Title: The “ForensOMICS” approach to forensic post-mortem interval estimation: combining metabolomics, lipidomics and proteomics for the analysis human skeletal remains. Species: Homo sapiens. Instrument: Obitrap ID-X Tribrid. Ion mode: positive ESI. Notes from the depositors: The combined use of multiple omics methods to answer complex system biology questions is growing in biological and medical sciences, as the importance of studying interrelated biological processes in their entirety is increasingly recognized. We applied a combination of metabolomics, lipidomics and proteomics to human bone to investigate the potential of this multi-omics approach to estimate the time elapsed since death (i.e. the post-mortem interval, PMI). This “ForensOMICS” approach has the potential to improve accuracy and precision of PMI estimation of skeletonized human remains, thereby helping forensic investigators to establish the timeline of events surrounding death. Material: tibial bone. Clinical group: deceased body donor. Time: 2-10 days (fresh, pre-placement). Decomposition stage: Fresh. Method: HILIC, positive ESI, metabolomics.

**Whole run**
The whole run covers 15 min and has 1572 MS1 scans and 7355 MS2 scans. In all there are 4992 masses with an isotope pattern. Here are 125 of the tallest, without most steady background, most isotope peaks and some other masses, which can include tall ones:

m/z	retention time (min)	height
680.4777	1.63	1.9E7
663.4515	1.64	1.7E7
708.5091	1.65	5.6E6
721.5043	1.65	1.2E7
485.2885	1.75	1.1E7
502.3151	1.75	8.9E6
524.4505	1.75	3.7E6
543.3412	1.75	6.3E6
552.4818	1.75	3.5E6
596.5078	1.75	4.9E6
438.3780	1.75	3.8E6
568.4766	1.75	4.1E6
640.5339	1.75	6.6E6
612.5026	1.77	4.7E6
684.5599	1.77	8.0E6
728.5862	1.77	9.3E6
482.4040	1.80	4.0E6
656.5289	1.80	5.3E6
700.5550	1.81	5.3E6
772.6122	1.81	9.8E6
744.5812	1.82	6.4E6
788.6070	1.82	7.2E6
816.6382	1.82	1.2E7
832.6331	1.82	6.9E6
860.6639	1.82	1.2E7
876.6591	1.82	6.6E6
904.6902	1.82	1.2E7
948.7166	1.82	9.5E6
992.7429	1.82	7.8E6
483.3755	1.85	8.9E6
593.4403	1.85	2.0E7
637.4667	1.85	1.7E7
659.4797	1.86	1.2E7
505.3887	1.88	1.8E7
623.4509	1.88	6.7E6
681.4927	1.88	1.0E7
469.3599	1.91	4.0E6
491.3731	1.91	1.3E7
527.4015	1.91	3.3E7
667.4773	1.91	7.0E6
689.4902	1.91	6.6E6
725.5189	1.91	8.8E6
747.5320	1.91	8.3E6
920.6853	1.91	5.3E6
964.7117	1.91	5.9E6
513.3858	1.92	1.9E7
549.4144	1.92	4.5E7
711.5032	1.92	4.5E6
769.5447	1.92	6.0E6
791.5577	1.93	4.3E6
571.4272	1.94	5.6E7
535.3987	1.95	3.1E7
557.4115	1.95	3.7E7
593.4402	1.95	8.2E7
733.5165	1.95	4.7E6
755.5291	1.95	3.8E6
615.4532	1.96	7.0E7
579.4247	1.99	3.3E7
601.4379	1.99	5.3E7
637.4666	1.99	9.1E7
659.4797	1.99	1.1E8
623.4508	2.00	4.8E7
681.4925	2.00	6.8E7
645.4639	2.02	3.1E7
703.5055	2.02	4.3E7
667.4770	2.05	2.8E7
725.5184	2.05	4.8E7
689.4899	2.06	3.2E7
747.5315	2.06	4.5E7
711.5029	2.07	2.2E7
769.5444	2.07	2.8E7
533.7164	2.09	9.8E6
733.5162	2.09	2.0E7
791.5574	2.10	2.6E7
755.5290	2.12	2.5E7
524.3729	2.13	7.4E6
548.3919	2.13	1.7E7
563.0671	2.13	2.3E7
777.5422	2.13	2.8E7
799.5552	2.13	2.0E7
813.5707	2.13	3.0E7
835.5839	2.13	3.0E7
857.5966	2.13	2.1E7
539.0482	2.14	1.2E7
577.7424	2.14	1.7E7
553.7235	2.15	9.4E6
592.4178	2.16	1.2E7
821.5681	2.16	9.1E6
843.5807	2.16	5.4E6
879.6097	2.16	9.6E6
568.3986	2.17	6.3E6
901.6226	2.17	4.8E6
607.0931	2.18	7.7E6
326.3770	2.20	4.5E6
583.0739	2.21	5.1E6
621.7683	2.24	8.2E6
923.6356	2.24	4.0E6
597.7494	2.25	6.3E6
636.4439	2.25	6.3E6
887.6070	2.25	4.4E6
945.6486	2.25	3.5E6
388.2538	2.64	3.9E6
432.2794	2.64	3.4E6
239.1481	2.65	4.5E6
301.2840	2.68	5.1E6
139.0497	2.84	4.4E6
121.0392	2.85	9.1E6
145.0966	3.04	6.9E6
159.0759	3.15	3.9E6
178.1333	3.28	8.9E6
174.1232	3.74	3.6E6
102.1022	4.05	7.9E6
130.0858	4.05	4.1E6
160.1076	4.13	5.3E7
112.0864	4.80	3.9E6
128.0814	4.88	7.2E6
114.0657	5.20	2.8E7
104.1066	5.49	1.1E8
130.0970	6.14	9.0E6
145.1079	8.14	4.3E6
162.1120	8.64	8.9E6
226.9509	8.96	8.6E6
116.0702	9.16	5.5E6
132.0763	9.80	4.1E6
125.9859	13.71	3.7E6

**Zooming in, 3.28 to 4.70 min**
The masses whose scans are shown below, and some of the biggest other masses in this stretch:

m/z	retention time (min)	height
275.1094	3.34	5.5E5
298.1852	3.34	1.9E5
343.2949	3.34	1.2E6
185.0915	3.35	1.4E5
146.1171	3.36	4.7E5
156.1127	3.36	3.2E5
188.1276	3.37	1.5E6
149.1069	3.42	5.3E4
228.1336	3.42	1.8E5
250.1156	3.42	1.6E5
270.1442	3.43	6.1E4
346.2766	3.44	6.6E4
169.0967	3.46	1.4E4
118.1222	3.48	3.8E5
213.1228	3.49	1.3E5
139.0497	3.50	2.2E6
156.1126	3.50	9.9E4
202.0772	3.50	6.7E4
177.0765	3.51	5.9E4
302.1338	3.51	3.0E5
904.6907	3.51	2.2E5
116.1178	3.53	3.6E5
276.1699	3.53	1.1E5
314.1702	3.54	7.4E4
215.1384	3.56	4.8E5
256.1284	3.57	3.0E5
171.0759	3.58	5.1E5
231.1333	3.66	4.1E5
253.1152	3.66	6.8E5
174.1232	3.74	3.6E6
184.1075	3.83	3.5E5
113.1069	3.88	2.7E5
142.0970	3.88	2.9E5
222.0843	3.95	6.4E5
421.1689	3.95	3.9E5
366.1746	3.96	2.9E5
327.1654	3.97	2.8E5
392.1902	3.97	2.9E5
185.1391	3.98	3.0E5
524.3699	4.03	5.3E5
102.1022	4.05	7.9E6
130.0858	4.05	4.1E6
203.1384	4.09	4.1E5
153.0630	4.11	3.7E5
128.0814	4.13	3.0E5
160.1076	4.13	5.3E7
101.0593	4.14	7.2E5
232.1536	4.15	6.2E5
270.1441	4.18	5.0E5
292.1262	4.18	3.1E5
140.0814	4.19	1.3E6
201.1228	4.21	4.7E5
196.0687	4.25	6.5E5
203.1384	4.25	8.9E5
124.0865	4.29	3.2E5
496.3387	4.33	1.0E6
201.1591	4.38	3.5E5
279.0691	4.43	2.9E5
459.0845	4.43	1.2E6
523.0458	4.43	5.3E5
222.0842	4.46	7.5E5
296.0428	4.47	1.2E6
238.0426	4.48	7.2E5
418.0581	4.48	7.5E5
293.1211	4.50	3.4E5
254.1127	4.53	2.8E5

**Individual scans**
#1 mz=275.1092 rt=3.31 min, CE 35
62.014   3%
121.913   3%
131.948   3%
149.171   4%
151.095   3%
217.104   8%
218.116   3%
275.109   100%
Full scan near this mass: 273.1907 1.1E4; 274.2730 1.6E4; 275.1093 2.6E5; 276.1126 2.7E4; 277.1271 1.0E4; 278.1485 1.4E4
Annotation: Tentative composition C10H20NaO7+. This scan alone may not settle the call.

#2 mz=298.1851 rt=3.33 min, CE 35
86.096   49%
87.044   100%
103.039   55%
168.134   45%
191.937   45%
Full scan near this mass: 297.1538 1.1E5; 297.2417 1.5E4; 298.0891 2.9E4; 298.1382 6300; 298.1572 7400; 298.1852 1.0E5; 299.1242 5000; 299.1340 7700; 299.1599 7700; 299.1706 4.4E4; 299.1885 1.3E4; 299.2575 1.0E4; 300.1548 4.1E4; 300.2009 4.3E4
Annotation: Ion formula C12H28NO7+; adduct and structure open. Estimated probability 0.91.
Peak assignments:
103.039 = C4H7O3+
87.044 = C4H7O2+
86.096 = C5H12N+

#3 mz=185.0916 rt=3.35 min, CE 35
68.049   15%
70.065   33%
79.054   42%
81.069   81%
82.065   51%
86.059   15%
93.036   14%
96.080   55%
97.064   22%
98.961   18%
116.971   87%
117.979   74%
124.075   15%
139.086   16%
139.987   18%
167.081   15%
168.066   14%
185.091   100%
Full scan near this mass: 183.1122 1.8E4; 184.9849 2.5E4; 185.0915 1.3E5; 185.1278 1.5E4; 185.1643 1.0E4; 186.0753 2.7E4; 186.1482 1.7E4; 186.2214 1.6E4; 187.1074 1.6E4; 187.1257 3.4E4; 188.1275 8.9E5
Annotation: Ion formula C8H13N2O3+; adduct and structure open. Estimated probability 0.97.
Peak assignments:
185.091 = C8H13N2O3+ precursor
168.066 = C8H10NO3+ (loss of NH3)
167.081 = C8H11N2O2+ (loss of H2O)
139.086 = C7H11N2O+ (loss of CH2O2)
124.075 = C7H10NO+ (loss of CH3NO2)
97.064 = C6H9O+ (loss of C2H4N2O2)
96.080 = C6H10N+ (loss of C2H3NO3)
86.059 = C4H8NO+ (loss of C4H5NO2)
82.065 = C5H8N+
81.069 = C6H9+
79.054 = C6H7+
70.065 = C4H8N+
68.049 = C4H6N+

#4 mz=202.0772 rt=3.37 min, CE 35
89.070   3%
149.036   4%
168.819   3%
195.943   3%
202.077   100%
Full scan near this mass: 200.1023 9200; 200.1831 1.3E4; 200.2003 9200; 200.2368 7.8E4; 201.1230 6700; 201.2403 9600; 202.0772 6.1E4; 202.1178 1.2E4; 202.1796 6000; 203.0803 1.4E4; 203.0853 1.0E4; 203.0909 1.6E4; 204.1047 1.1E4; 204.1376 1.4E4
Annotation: Reads as inorganic or metal-containing ion. This scan alone may not settle the call. Estimated probability 0.78.

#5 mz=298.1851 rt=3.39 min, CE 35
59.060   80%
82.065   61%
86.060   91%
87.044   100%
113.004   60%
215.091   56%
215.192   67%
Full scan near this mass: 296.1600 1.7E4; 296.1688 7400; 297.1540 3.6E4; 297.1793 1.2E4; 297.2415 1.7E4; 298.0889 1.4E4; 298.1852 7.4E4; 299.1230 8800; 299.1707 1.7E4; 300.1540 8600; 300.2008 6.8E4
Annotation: Ion formula C12H28NO7+; adduct and structure open. This scan alone may not settle the call. Some main peaks are unassigned, so the spectrum may be mixed.

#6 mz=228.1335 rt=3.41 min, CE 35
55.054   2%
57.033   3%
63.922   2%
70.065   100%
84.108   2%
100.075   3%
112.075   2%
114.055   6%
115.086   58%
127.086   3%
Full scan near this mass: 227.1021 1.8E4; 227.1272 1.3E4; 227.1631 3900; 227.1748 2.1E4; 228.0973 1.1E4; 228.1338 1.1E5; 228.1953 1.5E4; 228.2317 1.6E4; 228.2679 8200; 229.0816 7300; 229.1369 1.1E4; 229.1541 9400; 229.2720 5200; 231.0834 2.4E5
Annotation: Tentatively 1-[2-(propanoylamino)acetyl]pyrrolidine-2-carboxamide, CCC(=O)NCC(=O)N1CCCC1C(N)=O or a related isomer (C10H17N3O3, [M+H]+). Estimated probability 0.51. Likely class: Carboxylic acids and derivatives.
Peak assignments:
115.086 = C5H11N2O+
114.055 = C5H8NO2+
70.065 = C4H8N+

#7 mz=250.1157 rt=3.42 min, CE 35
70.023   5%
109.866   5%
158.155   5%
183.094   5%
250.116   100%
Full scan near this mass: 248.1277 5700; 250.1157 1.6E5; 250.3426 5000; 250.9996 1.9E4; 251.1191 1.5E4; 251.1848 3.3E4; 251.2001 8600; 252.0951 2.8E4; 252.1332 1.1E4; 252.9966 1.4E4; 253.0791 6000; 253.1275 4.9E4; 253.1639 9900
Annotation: Ion formula C10H17N3NaO3+; adduct and structure open. This ion alone may not settle the call.

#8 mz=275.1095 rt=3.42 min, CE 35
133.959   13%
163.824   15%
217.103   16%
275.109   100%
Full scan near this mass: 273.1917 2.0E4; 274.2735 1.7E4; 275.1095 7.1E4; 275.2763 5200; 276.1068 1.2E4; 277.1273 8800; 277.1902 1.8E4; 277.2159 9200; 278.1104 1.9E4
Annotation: Tentative composition C10H20NaO7+. This scan alone may not settle the call.

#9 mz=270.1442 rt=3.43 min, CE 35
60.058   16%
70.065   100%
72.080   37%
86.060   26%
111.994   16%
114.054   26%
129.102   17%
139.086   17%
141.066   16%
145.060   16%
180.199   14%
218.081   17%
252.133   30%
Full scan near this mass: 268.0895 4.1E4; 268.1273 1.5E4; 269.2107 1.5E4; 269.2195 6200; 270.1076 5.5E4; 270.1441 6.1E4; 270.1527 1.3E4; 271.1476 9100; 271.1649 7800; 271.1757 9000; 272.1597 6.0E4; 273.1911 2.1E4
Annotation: Likely formula C12H19N3O4 ([M+H]+, ion C12H20N3O4+). Estimated probability 0.73. The spectrum may be mixed.
Peak assignments:
252.133 = C12H18N3O3+ (loss of H2O)
145.060 = C5H9N2O3+
141.066 = C6H9N2O2+
139.086 = C7H11N2O+
129.102 = C6H13N2O+
114.054 = C5H8NO2+
86.060 = C4H8NO+
72.080 = C4H10N+
70.065 = C4H8N+

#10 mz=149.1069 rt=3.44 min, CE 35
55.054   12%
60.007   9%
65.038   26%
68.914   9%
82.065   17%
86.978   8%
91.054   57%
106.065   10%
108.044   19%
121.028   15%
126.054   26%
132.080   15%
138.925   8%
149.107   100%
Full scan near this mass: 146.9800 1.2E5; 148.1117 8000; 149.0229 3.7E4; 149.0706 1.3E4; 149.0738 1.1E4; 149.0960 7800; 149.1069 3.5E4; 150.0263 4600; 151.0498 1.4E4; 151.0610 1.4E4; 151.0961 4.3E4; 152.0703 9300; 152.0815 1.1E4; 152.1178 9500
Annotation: Ion formula C9H13N2+; adduct and structure open. Estimated probability 1.00.
Structure candidates for C9H12N2 [M+H]+, most likely first:
benzyl(ethyl)diazene, CCN=NCc1ccccc1 5%
7-Methyl-1,2,3,4-tetrahydro-1,8-naphthyridine, Cc1ccc2c(n1)NCCC2 5%
something else 90%
Peak assignments:
149.107 = C9H13N2+ precursor
132.080 = C9H10N+ (loss of NH3)
106.065 = C7H8N+ (loss of C2H5N)
91.054 = C7H7+ (loss of C2H6N2)
82.065 = C5H8N+ (loss of C4H5N)
65.038 = C5H5+ (loss of C4H8N2)
55.054 = C4H7+ (loss of C5H6N2)

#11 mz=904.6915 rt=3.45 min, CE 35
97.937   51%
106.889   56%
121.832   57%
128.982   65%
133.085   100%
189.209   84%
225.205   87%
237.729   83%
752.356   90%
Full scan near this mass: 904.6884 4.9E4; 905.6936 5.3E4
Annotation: Tentative composition C46H98NO15+. This scan alone may not settle the call. Some main peaks are unassigned, so the spectrum may be mixed.

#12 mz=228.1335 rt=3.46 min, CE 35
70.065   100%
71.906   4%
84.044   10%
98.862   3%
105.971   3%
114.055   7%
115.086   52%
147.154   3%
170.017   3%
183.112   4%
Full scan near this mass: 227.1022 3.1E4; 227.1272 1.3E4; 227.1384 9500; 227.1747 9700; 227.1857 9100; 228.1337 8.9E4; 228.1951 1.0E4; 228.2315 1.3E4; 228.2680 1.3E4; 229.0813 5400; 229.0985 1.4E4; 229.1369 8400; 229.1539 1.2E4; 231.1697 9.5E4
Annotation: Tentatively 1-[2-(propanoylamino)acetyl]pyrrolidine-2-carboxamide, CCC(=O)NCC(=O)N1CCCC1C(N)=O or a related isomer (C10H17N3O3, [M+H]+). Estimated probability 0.51.
Peak assignments:
183.112 = C9H15N2O2+ (loss of CH3NO)
115.086 = C5H11N2O+
114.055 = C5H8NO2+
84.044 = C4H6NO+
70.065 = C4H8N+

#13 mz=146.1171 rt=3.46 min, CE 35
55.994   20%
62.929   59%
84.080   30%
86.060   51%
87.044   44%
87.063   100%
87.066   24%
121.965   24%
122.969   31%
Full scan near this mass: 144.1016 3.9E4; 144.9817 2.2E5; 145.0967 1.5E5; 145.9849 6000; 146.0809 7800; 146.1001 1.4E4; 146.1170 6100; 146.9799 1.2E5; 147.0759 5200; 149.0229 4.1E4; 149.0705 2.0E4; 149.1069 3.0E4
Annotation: Tentative composition C7H16NO2+. Some main peaks are unassigned, so the spectrum may be mixed. The spectrum may be mixed.

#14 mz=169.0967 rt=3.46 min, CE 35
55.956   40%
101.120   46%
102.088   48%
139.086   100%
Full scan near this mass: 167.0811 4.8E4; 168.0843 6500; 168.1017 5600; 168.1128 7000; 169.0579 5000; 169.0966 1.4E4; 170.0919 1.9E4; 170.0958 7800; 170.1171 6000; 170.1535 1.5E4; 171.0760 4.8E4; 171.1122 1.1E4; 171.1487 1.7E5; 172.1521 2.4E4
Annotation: Likely formula C8H12N2O2 ([M+H]+, ion C8H13N2O2+). Some main peaks are unassigned, so the spectrum may be mixed.

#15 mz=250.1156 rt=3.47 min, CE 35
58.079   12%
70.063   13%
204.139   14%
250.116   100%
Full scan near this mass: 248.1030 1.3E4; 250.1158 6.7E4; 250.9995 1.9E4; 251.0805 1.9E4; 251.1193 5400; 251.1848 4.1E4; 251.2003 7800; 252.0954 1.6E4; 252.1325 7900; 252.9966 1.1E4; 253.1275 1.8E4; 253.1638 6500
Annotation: Ion formula C10H17N3NaO3+; adduct and structure open. This ion alone may not settle the call.

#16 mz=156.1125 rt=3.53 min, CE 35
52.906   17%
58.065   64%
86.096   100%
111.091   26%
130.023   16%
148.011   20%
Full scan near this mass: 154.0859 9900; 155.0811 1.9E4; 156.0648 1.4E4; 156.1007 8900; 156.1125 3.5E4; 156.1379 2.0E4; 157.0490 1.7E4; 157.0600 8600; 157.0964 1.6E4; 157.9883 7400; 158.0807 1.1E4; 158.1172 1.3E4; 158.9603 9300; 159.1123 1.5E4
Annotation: Likely formula C7H13N3O ([M+H]+, ion C7H14N3O+). Estimated probability 0.95.
Peak assignments:
111.091 = C6H11N2+ (loss of CH3NO)
86.096 = C5H12N+ (loss of C2H2N2O)
58.065 = C3H8N+ (loss of C4H6N2O)

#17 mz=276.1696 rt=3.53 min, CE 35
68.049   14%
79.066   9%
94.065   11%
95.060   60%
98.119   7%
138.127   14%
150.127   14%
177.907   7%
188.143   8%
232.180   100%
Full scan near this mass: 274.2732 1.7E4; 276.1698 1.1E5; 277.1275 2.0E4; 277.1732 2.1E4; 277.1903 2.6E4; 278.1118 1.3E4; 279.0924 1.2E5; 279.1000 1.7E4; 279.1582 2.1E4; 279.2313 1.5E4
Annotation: Ion formula C15H22N3O2+; adduct and structure open. Estimated probability 0.95.
Structure candidates for C15H21N3O2 [M+H]+, most likely first:
CCCCCc1cccn1C(Cc1cnc[nH]1)C(=O)O (in silico) 12%
something else 88%
Peak assignments:
232.180 = C14H22N3+ (loss of CO2)
188.143 = C13H18N+ (loss of C2H4N2O2)
150.127 = C10H16N+
138.127 = C9H16N+
95.060 = C5H7N2+
94.065 = C6H8N+
68.049 = C4H6N+

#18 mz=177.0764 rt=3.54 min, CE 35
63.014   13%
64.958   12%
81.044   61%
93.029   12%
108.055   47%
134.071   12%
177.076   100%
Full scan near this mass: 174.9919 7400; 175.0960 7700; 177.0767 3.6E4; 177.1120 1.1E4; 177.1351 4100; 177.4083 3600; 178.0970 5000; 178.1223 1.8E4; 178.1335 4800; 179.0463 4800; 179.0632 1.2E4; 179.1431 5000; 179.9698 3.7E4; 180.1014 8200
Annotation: Ion formula C8H9N4O+; adduct and structure open. Estimated probability 0.99.
Peak assignments:
177.076 = C8H9N4O+ precursor
134.071 = C7H8N3+ (loss of HNCO)
108.055 = C5H6N3+ (loss of C3H3NO)
81.044 = C4H5N2+ (loss of C4H4N2O)

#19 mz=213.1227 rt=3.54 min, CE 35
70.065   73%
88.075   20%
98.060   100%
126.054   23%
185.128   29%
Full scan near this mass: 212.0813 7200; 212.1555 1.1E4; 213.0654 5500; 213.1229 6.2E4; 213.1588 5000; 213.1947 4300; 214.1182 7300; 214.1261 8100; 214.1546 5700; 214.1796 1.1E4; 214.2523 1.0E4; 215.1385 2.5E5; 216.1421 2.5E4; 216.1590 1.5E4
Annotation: Likely formula C10H16N2O3 ([M+H]+, ion C10H17N2O3+). Estimated probability 0.97. Likely class: Carboxylic acids and derivatives.
Structure candidates for C10H16N2O3 [M+H]+, most likely first:
2-(morpholine-4-carbonyl)pyrrolidine-1-carbaldehyde, O=CN1CCCC1C(=O)N1CCOCC1 31%
something else 69%
Peak assignments:
185.128 = C9H17N2O2+ (loss of CO)
126.054 = C6H8NO2+ (loss of C4H9NO)
98.060 = C5H8NO+
88.075 = C4H10NO+
70.065 = C4H8N+

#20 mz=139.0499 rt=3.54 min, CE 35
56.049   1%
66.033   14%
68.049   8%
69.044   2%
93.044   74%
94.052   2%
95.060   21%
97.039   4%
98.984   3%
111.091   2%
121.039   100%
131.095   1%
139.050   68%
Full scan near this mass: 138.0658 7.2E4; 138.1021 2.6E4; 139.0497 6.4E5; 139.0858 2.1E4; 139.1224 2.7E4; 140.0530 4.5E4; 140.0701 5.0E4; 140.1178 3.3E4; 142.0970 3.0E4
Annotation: Neutral formula C6H6N2O2 ([M+H]+); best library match Urocanic acid, SMILES O=C(O)C=Cc1cnc[nH]1. A positional isomer or stereoisomer could give the same spectrum.
Peak assignments:
139.050 = C6H7N2O2+ precursor
121.039 = C6H5N2O+ (loss of H2O)
97.039 = C4H5N2O+ (loss of C2H2O)
95.060 = C5H7N2+ (loss of CO2)
93.044 = C5H5N2+ (loss of CH2O2)
69.044 = C3H5N2+ (loss of C3H2O2)
68.049 = C4H6N+ (loss of C2HNO2)
66.033 = C4H4N+ (loss of C2H3NO2)

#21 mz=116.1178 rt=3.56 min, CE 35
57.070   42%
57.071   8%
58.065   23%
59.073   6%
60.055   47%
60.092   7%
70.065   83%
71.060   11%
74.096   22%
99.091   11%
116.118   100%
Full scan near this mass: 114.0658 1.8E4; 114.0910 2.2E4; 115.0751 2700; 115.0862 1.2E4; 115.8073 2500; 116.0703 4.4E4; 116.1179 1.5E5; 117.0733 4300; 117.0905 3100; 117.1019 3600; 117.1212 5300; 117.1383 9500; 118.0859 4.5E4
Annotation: Likely formula C5H13N3 ([M+H]+, ion C5H14N3+). Estimated probability 0.99.
Structure candidates for C5H13N3 [M+H]+, most likely first:
2-butylguanidine, CCCCN=C(N)N 22%
something else 78%
Peak assignments:
116.118 = C5H14N3+ precursor
99.091 = C5H11N2+ (loss of NH3)
74.096 = C4H12N+ (loss of CH2N2)
71.060 = C3H7N2+ (loss of C2H7N)
70.065 = C4H8N+ (loss of CH6N2)
58.065 = C3H8N+ (loss of C2H6N2)
57.070 = C4H9+ (loss of CH5N3)

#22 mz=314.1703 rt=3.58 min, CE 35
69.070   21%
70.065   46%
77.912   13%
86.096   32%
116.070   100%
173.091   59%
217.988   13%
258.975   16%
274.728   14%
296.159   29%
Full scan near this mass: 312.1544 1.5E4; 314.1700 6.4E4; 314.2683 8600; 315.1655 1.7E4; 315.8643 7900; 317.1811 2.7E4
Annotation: Likely formula C14H23N3O5 ([M+H]+, ion C14H24N3O5+). Estimated probability 0.97. Likely class: Polypeptides.
Structure candidates for C14H23N3O5 [M+H]+, most likely first:
CC(C)CC(NC=O)C(=O)NCC(=O)N1CCCC1C(=O)O (in silico) 9%
CCC(C)C(NC=O)C(=O)NCC(=O)N1CCCC1C(=O)O (in silico) 5%
something else 86%
Peak assignments:
296.159 = C14H22N3O4+ (loss of H2O)
173.091 = C7H13N2O3+
116.070 = C5H10NO2+
86.096 = C5H12N+
70.065 = C4H8N+
69.070 = C5H9+

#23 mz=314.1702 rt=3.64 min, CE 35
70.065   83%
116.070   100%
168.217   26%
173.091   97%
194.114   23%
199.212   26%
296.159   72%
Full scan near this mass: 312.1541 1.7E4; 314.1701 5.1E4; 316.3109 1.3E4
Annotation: Likely formula C14H23N3O5 ([M+H]+, ion C14H24N3O5+). Estimated probability 0.97.
Structure candidates for C14H23N3O5 [M+H]+, most likely first:
CC(C)CC(NC=O)C(=O)NCC(=O)N1CCCC1C(=O)O (in silico) 9%
CCC(C)C(NC=O)C(=O)NCC(=O)N1CCCC1C(=O)O (in silico) 5%
something else 86%
Peak assignments:
296.159 = C14H22N3O4+ (loss of H2O)
173.091 = C7H13N2O3+
116.070 = C5H10NO2+
70.065 = C4H8N+

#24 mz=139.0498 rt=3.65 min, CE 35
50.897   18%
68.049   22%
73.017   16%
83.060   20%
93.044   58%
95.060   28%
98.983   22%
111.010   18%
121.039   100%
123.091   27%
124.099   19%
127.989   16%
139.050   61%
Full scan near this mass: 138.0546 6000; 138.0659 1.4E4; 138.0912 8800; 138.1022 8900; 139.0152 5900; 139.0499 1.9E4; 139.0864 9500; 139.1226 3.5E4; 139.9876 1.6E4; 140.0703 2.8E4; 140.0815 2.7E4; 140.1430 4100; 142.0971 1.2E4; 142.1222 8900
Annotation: Likely formula C6H6N2O2 ([M+H]+, ion C6H7N2O2+). Estimated probability 0.93.
Structure candidates for C6H6N2O2 [M+H]+, most likely first:
Urocanic acid, O=C(O)C=Cc1cnc[nH]1 18%
2-aminonicotinic acid, Nc1ncccc1C(=O)O 6%
4-aminonicotinic acid, Nc1ccncc1C(=O)O 5%
Nicoxamat, O=C(NO)c1cccnc1 3%
something else 68%
Peak assignments:
139.050 = C6H7N2O2+ precursor
121.039 = C6H5N2O+ (loss of H2O)
95.060 = C5H7N2+ (loss of CO2)
93.044 = C5H5N2+ (loss of CH2O2)
83.060 = C4H7N2+ (loss of C2O2)
68.049 = C4H6N+ (loss of C2HNO2)

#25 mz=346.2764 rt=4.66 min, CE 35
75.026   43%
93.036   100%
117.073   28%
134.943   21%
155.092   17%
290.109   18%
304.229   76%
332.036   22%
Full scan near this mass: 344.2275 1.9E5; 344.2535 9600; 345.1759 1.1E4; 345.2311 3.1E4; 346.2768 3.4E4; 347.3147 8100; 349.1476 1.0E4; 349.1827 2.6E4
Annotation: Neutral losses: C3H6 to 304.229. Ranked ion formulas (unconfirmed): C19H40NO2S+ 0.61. If right, neutral C19H39NO2S, [M+H]+. Under C19H40NO2S+: peaks explained: 304.229 C16H34NO2S+, 117.073 C6H13S+, 93.036 C3H9OS+, 75.026 C3H7S+. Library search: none.

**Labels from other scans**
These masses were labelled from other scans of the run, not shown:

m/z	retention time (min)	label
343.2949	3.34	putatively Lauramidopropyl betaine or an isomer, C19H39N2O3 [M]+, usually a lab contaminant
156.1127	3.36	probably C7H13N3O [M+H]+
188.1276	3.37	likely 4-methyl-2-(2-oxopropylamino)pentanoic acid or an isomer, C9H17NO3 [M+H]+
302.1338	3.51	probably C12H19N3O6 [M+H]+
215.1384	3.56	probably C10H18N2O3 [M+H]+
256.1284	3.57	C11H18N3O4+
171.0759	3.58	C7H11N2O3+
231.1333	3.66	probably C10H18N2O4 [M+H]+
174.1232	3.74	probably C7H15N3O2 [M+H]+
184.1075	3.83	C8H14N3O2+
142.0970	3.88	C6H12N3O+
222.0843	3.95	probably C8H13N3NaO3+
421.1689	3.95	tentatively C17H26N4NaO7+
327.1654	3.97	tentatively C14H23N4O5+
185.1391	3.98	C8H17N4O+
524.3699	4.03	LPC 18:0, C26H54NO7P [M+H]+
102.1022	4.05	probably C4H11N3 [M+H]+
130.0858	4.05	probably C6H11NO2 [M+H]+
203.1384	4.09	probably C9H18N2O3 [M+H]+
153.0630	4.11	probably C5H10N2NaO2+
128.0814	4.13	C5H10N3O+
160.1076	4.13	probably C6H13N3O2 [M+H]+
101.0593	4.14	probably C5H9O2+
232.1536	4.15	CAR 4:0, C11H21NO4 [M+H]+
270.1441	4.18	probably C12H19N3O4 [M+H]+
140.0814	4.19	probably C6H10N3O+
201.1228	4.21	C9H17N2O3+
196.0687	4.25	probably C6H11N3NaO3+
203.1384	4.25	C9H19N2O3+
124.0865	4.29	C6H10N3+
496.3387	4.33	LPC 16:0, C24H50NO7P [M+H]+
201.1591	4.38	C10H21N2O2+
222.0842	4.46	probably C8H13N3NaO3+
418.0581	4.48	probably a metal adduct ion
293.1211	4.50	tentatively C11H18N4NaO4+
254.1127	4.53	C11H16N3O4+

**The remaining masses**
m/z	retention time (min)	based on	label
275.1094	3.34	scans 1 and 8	tentatively C10H20NaO7+
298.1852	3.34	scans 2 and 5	C12H28NO7+
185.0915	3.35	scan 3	C8H13N2O3+
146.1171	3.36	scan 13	tentatively C7H16NO2+ (the spectrum may be mixed)
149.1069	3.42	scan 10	C9H13N2+
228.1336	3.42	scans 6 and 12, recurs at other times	tentatively 1-[2-(propanoylamino)acetyl]pyrrolidine-2-carboxamide or an isomer, C10H17N3O3 [M+H]+ (perhaps background, or a peak's tail)
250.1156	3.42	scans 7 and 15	probably C10H17N3NaO3+
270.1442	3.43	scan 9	probably C12H19N3O4 [M+H]+ (the spectrum may be mixed)
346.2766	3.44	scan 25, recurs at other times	no label (perhaps background, or a peak's tail)
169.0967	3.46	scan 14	probably C8H12N2O2 [M+H]+ (the spectrum may be mixed)
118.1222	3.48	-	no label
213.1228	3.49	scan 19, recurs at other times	probably C10H16N2O3 [M+H]+ (perhaps background, or a peak's tail)
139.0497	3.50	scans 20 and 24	putatively Urocanic acid, C6H6N2O2 [M+H]+
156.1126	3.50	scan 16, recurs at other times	probably C7H13N3O [M+H]+ (perhaps background, or a peak's tail)
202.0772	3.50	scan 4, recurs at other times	probably an inorganic or metal-containing ion (perhaps background, or a peak's tail)
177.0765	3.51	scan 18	C8H9N4O+
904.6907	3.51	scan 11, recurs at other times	tentatively C46H98NO15+ (the spectrum may be mixed) (perhaps background, or a peak's tail)
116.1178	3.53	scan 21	probably C5H13N3 [M+H]+
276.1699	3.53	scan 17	C15H22N3O2+
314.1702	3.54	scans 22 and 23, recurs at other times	probably C14H23N3O5 [M+H]+ (perhaps background, or a peak's tail)
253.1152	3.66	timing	probably [M+Na]+ of the molecule that gives 231.1333 (C10H18N2O4)
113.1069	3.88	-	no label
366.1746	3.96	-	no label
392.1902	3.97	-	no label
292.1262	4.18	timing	probably [M+Na]+ of the molecule that gives 270.1441 (C12H19N3O4)
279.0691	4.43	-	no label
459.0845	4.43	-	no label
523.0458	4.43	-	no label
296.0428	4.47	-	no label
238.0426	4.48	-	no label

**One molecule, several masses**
- At 3.66 min, 2 masses probably come from one molecule, C10H18N2O4: 231.1333 [M+H]+ and 253.1152 [M+Na]+.
- At 4.18 min, 2 masses probably come from one molecule, C12H19N3O4: 270.1441 [M+H]+ and 292.1262 [M+Na]+.